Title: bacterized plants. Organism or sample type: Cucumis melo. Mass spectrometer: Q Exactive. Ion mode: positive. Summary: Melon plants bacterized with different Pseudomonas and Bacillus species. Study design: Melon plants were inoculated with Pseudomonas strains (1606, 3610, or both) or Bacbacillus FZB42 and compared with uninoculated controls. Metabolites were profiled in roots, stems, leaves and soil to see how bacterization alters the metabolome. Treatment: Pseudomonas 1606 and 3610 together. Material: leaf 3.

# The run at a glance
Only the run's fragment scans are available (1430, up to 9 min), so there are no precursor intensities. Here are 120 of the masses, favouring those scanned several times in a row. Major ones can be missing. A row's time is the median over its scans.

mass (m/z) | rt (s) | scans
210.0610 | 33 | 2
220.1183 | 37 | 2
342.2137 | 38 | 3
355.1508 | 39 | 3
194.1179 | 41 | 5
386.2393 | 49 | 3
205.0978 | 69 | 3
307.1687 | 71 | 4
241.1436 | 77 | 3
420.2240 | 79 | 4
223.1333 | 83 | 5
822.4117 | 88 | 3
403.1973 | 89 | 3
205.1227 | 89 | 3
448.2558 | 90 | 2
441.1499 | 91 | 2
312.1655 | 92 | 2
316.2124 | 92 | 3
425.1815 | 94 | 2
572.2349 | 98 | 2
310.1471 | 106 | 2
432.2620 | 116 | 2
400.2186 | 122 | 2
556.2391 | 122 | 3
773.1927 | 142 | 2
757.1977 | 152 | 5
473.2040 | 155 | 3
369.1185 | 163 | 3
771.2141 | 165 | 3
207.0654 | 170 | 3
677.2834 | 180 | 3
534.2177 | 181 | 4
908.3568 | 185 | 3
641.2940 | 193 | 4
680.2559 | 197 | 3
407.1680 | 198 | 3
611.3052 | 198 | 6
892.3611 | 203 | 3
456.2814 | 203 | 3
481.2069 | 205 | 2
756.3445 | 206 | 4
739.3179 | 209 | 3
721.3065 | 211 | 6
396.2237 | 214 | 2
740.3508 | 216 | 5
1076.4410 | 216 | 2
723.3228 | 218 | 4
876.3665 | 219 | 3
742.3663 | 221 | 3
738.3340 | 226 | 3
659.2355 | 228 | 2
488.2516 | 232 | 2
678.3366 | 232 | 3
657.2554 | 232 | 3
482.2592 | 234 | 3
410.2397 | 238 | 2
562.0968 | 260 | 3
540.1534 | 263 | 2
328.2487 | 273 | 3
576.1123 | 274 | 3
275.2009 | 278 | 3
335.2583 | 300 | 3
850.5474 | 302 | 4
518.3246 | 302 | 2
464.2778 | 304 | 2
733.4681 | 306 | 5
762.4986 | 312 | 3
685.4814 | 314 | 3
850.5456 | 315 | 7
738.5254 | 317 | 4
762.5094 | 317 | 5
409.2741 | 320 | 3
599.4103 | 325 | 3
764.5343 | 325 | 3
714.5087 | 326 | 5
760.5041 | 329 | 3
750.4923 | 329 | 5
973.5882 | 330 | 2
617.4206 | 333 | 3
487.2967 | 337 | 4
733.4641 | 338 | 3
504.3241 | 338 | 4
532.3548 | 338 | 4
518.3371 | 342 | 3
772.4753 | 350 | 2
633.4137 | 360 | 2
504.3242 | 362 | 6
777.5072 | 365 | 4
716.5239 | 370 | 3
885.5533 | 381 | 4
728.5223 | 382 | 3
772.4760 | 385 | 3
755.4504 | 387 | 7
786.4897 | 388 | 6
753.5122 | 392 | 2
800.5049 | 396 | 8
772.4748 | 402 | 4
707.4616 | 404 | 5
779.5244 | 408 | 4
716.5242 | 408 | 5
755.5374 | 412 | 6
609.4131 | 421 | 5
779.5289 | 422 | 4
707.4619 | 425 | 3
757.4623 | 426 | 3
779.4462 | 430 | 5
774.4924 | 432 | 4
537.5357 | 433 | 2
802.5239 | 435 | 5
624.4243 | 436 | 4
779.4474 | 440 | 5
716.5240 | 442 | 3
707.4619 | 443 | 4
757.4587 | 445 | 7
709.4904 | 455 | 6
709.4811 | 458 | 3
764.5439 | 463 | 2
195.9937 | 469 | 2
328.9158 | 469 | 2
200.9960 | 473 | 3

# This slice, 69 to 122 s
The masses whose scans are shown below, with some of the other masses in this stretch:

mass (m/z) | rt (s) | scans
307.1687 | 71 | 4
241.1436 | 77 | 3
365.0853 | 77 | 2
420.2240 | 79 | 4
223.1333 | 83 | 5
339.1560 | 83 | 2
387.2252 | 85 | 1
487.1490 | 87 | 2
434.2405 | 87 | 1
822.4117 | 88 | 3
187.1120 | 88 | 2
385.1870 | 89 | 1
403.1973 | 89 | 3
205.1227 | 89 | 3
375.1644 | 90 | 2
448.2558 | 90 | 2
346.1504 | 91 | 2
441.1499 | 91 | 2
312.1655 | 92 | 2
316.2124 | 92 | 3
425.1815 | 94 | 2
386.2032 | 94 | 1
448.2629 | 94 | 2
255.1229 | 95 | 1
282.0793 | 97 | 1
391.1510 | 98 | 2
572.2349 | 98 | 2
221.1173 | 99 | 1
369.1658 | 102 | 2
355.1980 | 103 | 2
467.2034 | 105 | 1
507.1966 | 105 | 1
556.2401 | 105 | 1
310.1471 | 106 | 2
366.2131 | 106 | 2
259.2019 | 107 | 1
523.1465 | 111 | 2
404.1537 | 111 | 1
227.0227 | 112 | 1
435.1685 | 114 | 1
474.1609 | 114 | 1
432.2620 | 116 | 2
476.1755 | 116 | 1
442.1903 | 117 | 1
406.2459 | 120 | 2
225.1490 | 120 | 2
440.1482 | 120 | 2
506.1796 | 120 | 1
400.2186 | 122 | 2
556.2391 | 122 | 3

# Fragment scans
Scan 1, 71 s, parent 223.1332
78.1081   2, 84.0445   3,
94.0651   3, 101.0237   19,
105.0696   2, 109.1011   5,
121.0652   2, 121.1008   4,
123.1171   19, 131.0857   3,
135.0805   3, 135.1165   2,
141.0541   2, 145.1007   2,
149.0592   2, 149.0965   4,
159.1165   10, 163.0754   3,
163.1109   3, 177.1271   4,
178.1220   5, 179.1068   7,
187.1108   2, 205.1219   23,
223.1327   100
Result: The ion is C13H19O3+. (p = 1.00).
Assigned peaks:
  m/z 223.1327 precursor
  m/z 205.1219 C13H17O2+ loss of H2O
  m/z 179.1068 C11H15O2+ loss of C2H4O
  m/z 177.1271 C12H17O+ loss of CH2O2
  m/z 163.1109 C11H15O+ loss of C2H4O2
  m/z 163.0754 C10H11O2+ loss of C3H8O
  m/z 159.1165 C12H15+ loss of CH2O2 + H2O
  m/z 149.0965 C10H13O+ loss of C3H6O2
  m/z 149.0592 C9H9O2+ loss of C4H10O
  m/z 145.1007 C11H13+ loss of C2H6O3
  m/z 141.0541 C7H9O3+ loss of C6H10
  m/z 135.1165 C10H15+ loss of C3H4O3
  m/z 135.0805 C9H11O+ loss of C4H8O2
  m/z 131.0857 C10H11+ loss of C3H8O3
  m/z 123.1171 C9H15+ loss of C4H4O3
  m/z 121.1008 C9H13+ loss of C4H6O3
  m/z 121.0652 C8H9O+ loss of C5H10O2
  m/z 109.1011 C8H13+ loss of C5H6O3
  m/z 105.0696 C8H9+ loss of C5H10O3
  m/z 101.0237 C4H5O3+ loss of C9H14

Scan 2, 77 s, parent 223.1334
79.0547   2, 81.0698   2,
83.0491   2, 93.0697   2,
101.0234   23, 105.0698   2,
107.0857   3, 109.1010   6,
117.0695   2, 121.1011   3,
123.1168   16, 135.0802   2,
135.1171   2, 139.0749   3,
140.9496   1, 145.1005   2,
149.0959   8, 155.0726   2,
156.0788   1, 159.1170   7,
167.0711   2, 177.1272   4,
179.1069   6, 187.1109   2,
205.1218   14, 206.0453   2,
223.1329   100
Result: The ion is C13H19O3+. (p = 1.00).
Assigned peaks:
  m/z 223.1329 precursor
  m/z 205.1218 C13H17O2+ loss of H2O
  m/z 179.1069 C11H15O2+ loss of C2H4O
  m/z 177.1272 C12H17O+ loss of CH2O2
  m/z 167.0711 C9H11O3+ loss of C4H8
  m/z 159.1170 C12H15+ loss of CH2O2 + H2O
  m/z 149.0959 C10H13O+ loss of C3H6O2
  m/z 145.1005 C11H13+ loss of C2H6O3
  m/z 139.0749 C8H11O2+ loss of C5H8O
  m/z 135.1171 C10H15+ loss of C3H4O3
  m/z 135.0802 C9H11O+ loss of C4H8O2
  m/z 123.1168 C9H15+ loss of C4H4O3
  m/z 121.1011 C9H13+ loss of C4H6O3
  m/z 117.0695 C9H9+ loss of C4H10O3
  m/z 109.1010 C8H13+ loss of C5H6O3
  m/z 107.0857 C8H11+ loss of C5H8O3
  m/z 105.0698 C8H9+ loss of C5H10O3
  m/z 101.0234 C4H5O3+ loss of C9H14
  m/z 93.0697 C7H9+ loss of C6H10O3
  m/z 83.0491 C5H7O+ loss of C8H12O2
  m/z 81.0698 C6H9+ loss of C7H10O3
  m/z 79.0547 C6H7+ loss of C7H12O3

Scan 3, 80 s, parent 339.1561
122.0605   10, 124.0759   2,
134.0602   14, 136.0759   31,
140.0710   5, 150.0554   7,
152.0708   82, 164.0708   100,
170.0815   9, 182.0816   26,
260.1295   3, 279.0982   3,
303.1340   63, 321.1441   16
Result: The ion is C16H23N2O6+. (p = 0.93).
Assigned peaks:
  m/z 321.1441 C16H21N2O5+ loss of H2O
  m/z 303.1340 C16H19N2O4+ loss of 2 H2O
  m/z 182.0816 C9H12NO3+ loss of C7H11NO3
  m/z 170.0815 C8H12NO3+ loss of C8H11NO3
  m/z 164.0708 C9H10NO2+ loss of C7H13NO4
  m/z 152.0708 C8H10NO2+ loss of C8H13NO4
  m/z 150.0554 C8H8NO2+ loss of C8H15NO4
  m/z 140.0710 C7H10NO2+ loss of C9H13NO4
  m/z 136.0759 C8H10NO+
  m/z 134.0602 C8H8NO+
  m/z 122.0605 C7H8NO+

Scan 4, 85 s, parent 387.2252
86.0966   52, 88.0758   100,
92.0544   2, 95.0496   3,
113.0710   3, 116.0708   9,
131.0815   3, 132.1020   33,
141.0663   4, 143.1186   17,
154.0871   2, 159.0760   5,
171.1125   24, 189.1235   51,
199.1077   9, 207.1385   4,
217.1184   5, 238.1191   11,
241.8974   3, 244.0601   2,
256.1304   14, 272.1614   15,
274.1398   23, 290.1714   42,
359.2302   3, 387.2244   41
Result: Tentative composition C17H31N4O6+. (p = 0.61).
Assigned peaks:
  m/z 387.2244 precursor
  m/z 290.1714 C12H24N3O5+ loss of C5H7NO
  m/z 274.1398 C11H20N3O5+ loss of C6H11NO
  m/z 272.1614 C12H22N3O4+ loss of C5H9NO2
  m/z 256.1304 C11H18N3O4+ loss of C6H13NO2
  m/z 238.1191 C11H16N3O3+ loss of C6H15NO3
  m/z 217.1184 C9H17N2O4+ loss of C8H14N2O2
  m/z 199.1077 C9H15N2O3+ loss of C8H16N2O3
  m/z 189.1235 C8H17N2O3+ loss of C9H14N2O3
  m/z 171.1125 C8H15N2O2+
  m/z 159.0760 C6H11N2O3+
  m/z 143.1186 C7H15N2O+
  m/z 141.0663 C6H9N2O2+
  m/z 132.1020 C6H14NO2+
  m/z 116.0708 C5H10NO2+
  m/z 88.0758 C4H10NO+
  m/z 86.0966 C5H12N+
Structure candidates for C17H30N4O6 [M+H]+, most likely first:
  CCC(C)C(NC(=O)CNC(=O)C(NC(=O)C1CCCN1)C(C)O)C(=O)O (in silico) (0.06)
  CC(C)CC(NC(=O)CNC(=O)C(NC(=O)C1CCCN1)C(C)O)C(=O)O (in silico) (0.05)
  other (0.89)

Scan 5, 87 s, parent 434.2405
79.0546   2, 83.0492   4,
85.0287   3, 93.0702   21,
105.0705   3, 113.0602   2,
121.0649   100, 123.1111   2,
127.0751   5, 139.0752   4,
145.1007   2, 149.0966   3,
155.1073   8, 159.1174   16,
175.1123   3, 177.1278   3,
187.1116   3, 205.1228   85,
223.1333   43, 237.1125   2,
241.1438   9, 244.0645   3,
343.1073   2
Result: Fragments with one fitting formula: 159.1174 C12H15+, 155.1073 C9H15O2+, 121.0649 C8H9O+, 93.0702 C7H9+. Formula candidates: C20H36NO9+ 0.30. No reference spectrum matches.

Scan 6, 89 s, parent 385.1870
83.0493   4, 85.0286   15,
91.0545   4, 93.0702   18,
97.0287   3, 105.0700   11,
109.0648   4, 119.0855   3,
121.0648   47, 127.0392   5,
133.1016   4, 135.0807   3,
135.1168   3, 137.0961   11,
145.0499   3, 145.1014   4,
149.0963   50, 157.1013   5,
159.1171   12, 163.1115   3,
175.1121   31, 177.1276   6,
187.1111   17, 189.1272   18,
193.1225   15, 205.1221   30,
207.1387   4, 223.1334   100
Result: Tentative composition C19H29O8+. (p = 0.77).
Assigned peaks:
  m/z 223.1334 C13H19O3+ loss of C6H10O5
  m/z 205.1221 C13H17O2+ loss of C6H12O6
  m/z 193.1225 C12H17O2+ loss of C7H12O6
  m/z 189.1272 C13H17O+ loss of C6H12O7
  m/z 187.1111 C13H15O+ loss of C6H14O7
  m/z 177.1276 C12H17O+
  m/z 175.1121 C12H15O+
  m/z 159.1171 C12H15+
  m/z 157.1013 C12H13+
  m/z 149.0963 C10H13O+
  m/z 145.1014 C11H13+
  m/z 137.0961 C9H13O+
  m/z 127.0392 C6H7O3+
  m/z 121.0648 C8H9O+
  m/z 105.0700 C8H9+
  m/z 93.0702 C7H9+
  m/z 85.0286 C4H5O2+

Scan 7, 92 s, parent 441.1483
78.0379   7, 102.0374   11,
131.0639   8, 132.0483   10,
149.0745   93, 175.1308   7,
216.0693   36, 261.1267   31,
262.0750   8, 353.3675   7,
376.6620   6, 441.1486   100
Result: Formula candidates: C23H25N2O5S+ 0.57. The first would be C23H24N2O5S as [M+H]+. Under C23H25N2O5S+: fragment formulas: 262.0750 C10H16NO5S+, 216.0693 C9H14NO3S+, 149.0745 C5H13N2OS+, 132.0483 C5H10NOS+, 131.0639 C5H11N2S+, 102.0374 C4H8NS+, 78.0379 C2H8NS+. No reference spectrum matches.

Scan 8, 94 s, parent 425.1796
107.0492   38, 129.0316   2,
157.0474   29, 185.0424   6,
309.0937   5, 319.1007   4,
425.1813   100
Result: Fragments with one fitting formula: 107.0492 C7H7O+. Formula candidates: C19H30NaO9+ 0.36. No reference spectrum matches.

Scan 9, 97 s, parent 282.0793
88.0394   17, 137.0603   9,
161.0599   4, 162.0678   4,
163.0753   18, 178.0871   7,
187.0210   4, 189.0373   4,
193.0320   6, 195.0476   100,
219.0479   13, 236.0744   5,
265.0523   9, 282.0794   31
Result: Tentative composition C13H16NO4S+. (p = 0.74).
Assigned peaks:
  m/z 282.0794 precursor
  m/z 265.0523 C13H13O4S+ loss of NH3
  m/z 236.0744 C12H14NO2S+ loss of CH2O2
  m/z 219.0479 C12H11O2S+ loss of CH5NO2
  m/z 195.0476 C10H11O2S+ loss of C3H5NO2
  m/z 193.0320 C10H9O2S+ loss of C3H7NO2
  m/z 178.0871 C10H12NO2+ loss of C3H4O2S
  m/z 163.0753 C10H11O2+ loss of C3H5NO2S
  m/z 137.0603 C8H9O2+ loss of C5H7NO2S
  m/z 88.0394 C3H6NO2+ loss of C10H10O2S

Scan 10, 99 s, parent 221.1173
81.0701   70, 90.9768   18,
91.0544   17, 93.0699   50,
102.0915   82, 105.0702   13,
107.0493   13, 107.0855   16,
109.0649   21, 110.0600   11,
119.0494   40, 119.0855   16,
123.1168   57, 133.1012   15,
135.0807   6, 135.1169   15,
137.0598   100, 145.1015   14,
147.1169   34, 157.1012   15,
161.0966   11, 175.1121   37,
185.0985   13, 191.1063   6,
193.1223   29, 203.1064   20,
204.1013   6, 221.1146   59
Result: Precursor loses H2O to 203.1064, CO to 193.1223, CH2O2 to 175.1121, C2H2O3 to 147.1169. Fragments with one fitting formula: 157.1012 C12H13+, 147.1169 C11H15+, 145.1015 C11H13+, 135.1169 C10H15+, 135.0807 C9H11O+, 133.1012 C10H13+, 123.1168 C9H15+, 119.0855 C9H11+, 109.0649 C7H9O+, 107.0855 C8H11+, 107.0493 C7H7O+, 105.0702 C8H9+, 102.0915 C5H12NO+, 93.0699 C7H9+, 91.0544 C7H7+, 81.0701 C6H9+. Commonly read as 91.0544 (benzyl or tropylium), though other structures fit. No confident formula. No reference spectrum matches.

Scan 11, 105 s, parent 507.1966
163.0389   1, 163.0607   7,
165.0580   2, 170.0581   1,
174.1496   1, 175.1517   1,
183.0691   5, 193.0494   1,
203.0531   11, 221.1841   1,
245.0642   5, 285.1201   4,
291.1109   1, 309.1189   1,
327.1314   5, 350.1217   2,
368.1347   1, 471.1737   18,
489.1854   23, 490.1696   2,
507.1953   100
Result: Ion C22H32N2NaO10+, likely [M+Na]+ of C22H32N2O10; structure open. (p = 0.87).
Assigned peaks:
  m/z 507.1953 precursor
  m/z 490.1696 C22H29NNaO10+ loss of NH3
  m/z 489.1854 C22H30N2NaO9+ loss of H2O
  m/z 368.1347 C17H22NO8+ loss of C5H10NNaO2
  m/z 350.1217 C15H21NNaO7+ loss of C7H11NO3
  m/z 327.1314 C16H20N2NaO4+ loss of C6H12O6
  m/z 309.1189 C12H21O9+ loss of C10H11N2NaO
  m/z 285.1201 C14H18N2NaO3+
  m/z 245.0642 C8H14NaO7+
  m/z 203.0531 C6H12NaO6+
  m/z 193.0494 C10H9O4+
  m/z 183.0691 C12H9NO+•
  m/z 174.1496 C9H20NO2+
  m/z 170.0581 C9H9NNaO+
  m/z 163.0607 C6H11O5+
  m/z 163.0389 C9H7O3+

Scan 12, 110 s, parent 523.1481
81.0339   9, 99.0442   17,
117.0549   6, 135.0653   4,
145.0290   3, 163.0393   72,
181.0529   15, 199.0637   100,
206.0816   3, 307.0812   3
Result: Formula candidates: C23H28N2O10P+ 0.65. The first would be C23H27N2O10P as [M+H]+. Under C23H28N2O10P+: assigned ions: 163.0393 C9H7O3+, 117.0549 C5H9O3+, 99.0442 C5H7O2+, 81.0339 C5H5O+. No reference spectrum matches.

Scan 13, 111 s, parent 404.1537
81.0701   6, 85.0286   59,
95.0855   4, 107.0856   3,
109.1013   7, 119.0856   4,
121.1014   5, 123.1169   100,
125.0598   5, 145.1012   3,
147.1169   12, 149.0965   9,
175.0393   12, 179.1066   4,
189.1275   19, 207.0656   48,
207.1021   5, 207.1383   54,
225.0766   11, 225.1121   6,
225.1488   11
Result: Tentatively Sinapic acid O-glucoside, COc1cc(C=CC(=O)O)cc(OC)c1OC1OC(CO)C(O)C(O)C1O or a related isomer (C17H22O10, [M+NH4]+). (p = 0.52).
Assigned peaks:
  m/z 225.1488 C13H21O3+ loss of C4H5NO7
  m/z 225.1121 C12H17O4+ loss of C5H9NO6
  m/z 225.0766 C11H13O5+ loss of C6H13NO5
  m/z 207.1383 C13H19O2+ loss of C4H7NO8
  m/z 207.1021 C12H15O3+ loss of C5H11NO7
  m/z 207.0656 C11H11O4+ loss of C6H15NO6
  m/z 189.1275 C13H17O+
  m/z 175.0393 C10H7O3+
  m/z 149.0965 C10H13O+
  m/z 147.1169 C11H15+
  m/z 125.0598 C7H9O2+
  m/z 123.1169 C9H15+
  m/z 121.1014 C9H13+
  m/z 109.1013 C8H13+
  m/z 85.0286 C4H5O2+
  m/z 81.0701 C6H9+
Structure candidates for C17H22O10 [M+NH4]+, most likely first:
  Sinapic acid O-glucoside, COc1cc(C=CC(=O)O)cc(OC)c1OC1OC(CO)C(O)C(O)C1O (0.25)
  Sinapoylhexoside, COc1cc(C=CC(=O)OC2OC(CO)C(O)C(O)C2O)cc(OC)c1O (0.24)
  other (0.51)

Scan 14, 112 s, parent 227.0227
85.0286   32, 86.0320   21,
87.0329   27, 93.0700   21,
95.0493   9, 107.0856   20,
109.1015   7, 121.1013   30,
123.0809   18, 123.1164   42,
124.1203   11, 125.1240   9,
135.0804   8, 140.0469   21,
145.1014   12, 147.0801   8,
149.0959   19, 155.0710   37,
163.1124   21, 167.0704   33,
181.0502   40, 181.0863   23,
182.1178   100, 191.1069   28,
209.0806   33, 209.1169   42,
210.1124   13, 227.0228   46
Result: Fragments with one fitting formula: 95.0493 C6H7O+, 85.0286 C4H5O2+. No confident formula. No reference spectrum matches.

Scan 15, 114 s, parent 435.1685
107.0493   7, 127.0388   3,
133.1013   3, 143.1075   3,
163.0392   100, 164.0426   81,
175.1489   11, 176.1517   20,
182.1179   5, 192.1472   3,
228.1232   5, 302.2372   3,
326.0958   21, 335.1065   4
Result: Fragments with one fitting formula: 107.0493 C7H7O+. Formula candidates: C22H28ClN2O5+ 0.20. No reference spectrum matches.

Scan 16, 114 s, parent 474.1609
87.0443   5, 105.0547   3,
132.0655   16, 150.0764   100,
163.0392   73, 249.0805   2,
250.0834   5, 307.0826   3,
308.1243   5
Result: Ion C20H28NO12+, likely [M+H]+ of C20H27NO12; structure open. (p = 0.73).
Assigned peaks:
  m/z 163.0392 C9H7O3+
  m/z 150.0764 C5H12NO4+
  m/z 132.0655 C5H10NO3+
  m/z 87.0443 C4H7O2+

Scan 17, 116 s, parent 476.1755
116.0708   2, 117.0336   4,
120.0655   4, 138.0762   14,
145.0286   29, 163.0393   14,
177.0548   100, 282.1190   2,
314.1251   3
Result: Tentative composition C20H30NO12+. This scan alone may not settle the call. (p = 0.54).
Assigned peaks:
  m/z 177.0548 C10H9O3+
  m/z 163.0393 C9H7O3+
  m/z 145.0286 C9H5O2+

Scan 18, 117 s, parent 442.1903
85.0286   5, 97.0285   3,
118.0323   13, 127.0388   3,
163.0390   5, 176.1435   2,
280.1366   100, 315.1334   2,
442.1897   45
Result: Precursor loses C6H10O5 to 280.1366. Formula candidates: C21H32NO7S+ 0.61. Under C21H32NO7S+: fragment formulas: 280.1366 C15H22NO2S+, 163.0390 C9H7O3+, 85.0286 C4H5O2+. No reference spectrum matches.

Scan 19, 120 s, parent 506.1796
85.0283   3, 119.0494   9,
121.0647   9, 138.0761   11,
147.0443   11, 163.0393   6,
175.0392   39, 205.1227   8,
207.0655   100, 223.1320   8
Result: Formula candidates: C26H29NNaO8+ 0.74. The first would be C26H29NO8 as [M+Na]+. Under C26H29NNaO8+: peaks explained: 207.0655 C11H11O4+, 205.1227 C13H17O2+, 175.0392 C10H7O3+, 163.0393 C9H7O3+, 147.0443 C9H7O2+, 138.0761 C4H12NO4+, 121.0647 C8H9O+, 119.0494 C8H7O+. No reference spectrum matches.

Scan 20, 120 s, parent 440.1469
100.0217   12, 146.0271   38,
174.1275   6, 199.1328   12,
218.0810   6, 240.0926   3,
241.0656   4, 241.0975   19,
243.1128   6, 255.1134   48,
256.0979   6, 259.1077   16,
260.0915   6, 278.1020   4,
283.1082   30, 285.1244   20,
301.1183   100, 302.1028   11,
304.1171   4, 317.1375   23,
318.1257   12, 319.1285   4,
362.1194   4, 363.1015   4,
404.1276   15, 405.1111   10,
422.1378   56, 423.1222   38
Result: Ion C19H26N3O7S+, likely [M+H]+ of C19H25N3O7S; structure open. (p = 0.96).
Assigned peaks:
  m/z 423.1222 C19H23N2O7S+ loss of NH3
  m/z 422.1378 C19H24N3O6S+ loss of H2O
  m/z 405.1111 C19H21N2O6S+ loss of H2O + NH3
  m/z 404.1276 C19H22N3O5S+ loss of 2 H2O
  m/z 318.1257 C13H22N2O5S+•
  m/z 301.1183 C16H17N2O4+ loss of C3H9NO3S
  m/z 283.1082 C16H15N2O3+
  m/z 278.1020 C14H16NO5+ loss of C5H10N2O2S
  m/z 259.1077 C14H15N2O3+ loss of C5H11NO4S
  m/z 255.1134 C15H15N2O2+ loss of C4H11NO5S
  m/z 243.1128 C14H15N2O2+ loss of C5H11NO5S
  m/z 241.0975 C14H13N2O2+ loss of C5H13NO5S
  m/z 218.0810 C12H12NO3+
  m/z 199.1328 C11H19O3+
  m/z 174.1275 C12H16N+
  m/z 146.0271 C5H8NO2S+
  m/z 100.0217 C4H6NS+

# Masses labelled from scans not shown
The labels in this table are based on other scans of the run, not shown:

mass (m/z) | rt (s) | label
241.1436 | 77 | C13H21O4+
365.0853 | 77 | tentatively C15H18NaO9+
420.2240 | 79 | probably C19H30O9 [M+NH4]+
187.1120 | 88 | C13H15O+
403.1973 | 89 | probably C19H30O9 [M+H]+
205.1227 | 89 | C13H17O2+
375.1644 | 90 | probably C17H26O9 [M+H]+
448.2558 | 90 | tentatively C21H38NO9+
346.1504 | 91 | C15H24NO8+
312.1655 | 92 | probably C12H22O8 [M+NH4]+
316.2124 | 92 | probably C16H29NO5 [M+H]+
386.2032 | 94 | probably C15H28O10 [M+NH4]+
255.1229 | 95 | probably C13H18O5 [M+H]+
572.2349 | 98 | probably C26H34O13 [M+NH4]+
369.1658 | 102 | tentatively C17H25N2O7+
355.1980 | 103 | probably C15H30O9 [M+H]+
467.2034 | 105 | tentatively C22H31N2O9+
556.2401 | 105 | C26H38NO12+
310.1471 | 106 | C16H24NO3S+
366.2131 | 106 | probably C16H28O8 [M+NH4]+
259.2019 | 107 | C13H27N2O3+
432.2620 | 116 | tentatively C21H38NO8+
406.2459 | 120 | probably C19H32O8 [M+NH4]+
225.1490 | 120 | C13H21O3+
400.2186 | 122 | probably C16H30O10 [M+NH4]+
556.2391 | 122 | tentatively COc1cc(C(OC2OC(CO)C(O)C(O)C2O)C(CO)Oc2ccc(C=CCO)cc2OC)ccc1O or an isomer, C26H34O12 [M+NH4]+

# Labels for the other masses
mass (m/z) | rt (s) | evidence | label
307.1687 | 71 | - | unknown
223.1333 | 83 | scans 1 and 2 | C13H19O3+
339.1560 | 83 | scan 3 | C16H23N2O6+
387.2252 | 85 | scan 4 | tentatively C17H31N4O6+
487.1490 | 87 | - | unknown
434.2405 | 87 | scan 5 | unknown
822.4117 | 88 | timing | probably [2M+NH4]+ of the molecule that gives 403.1973 (C19H30O9)
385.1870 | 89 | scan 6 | tentatively C19H29O8+
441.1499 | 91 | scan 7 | unknown
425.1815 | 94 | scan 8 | unknown
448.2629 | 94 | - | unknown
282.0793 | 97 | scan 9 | tentatively C13H16NO4S+
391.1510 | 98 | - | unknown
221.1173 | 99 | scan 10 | unknown
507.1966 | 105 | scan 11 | probably C22H32N2O10 [M+Na]+
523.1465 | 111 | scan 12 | unknown
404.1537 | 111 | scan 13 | tentatively Sinapic acid O-glucoside or an isomer, C17H22O10 [M+NH4]+
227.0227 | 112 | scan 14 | unknown
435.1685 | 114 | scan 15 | unknown
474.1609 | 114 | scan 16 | probably C20H27NO12 [M+H]+
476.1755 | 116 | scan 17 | tentatively C20H30NO12+
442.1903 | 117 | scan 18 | unknown
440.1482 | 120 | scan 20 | probably C19H25N3O7S [M+H]+
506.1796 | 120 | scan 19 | unknown

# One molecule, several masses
- At 89 s, 2 masses probably come from one molecule, C19H30O9: 403.1973 [M+H]+ and 822.4117 [2M+NH4]+.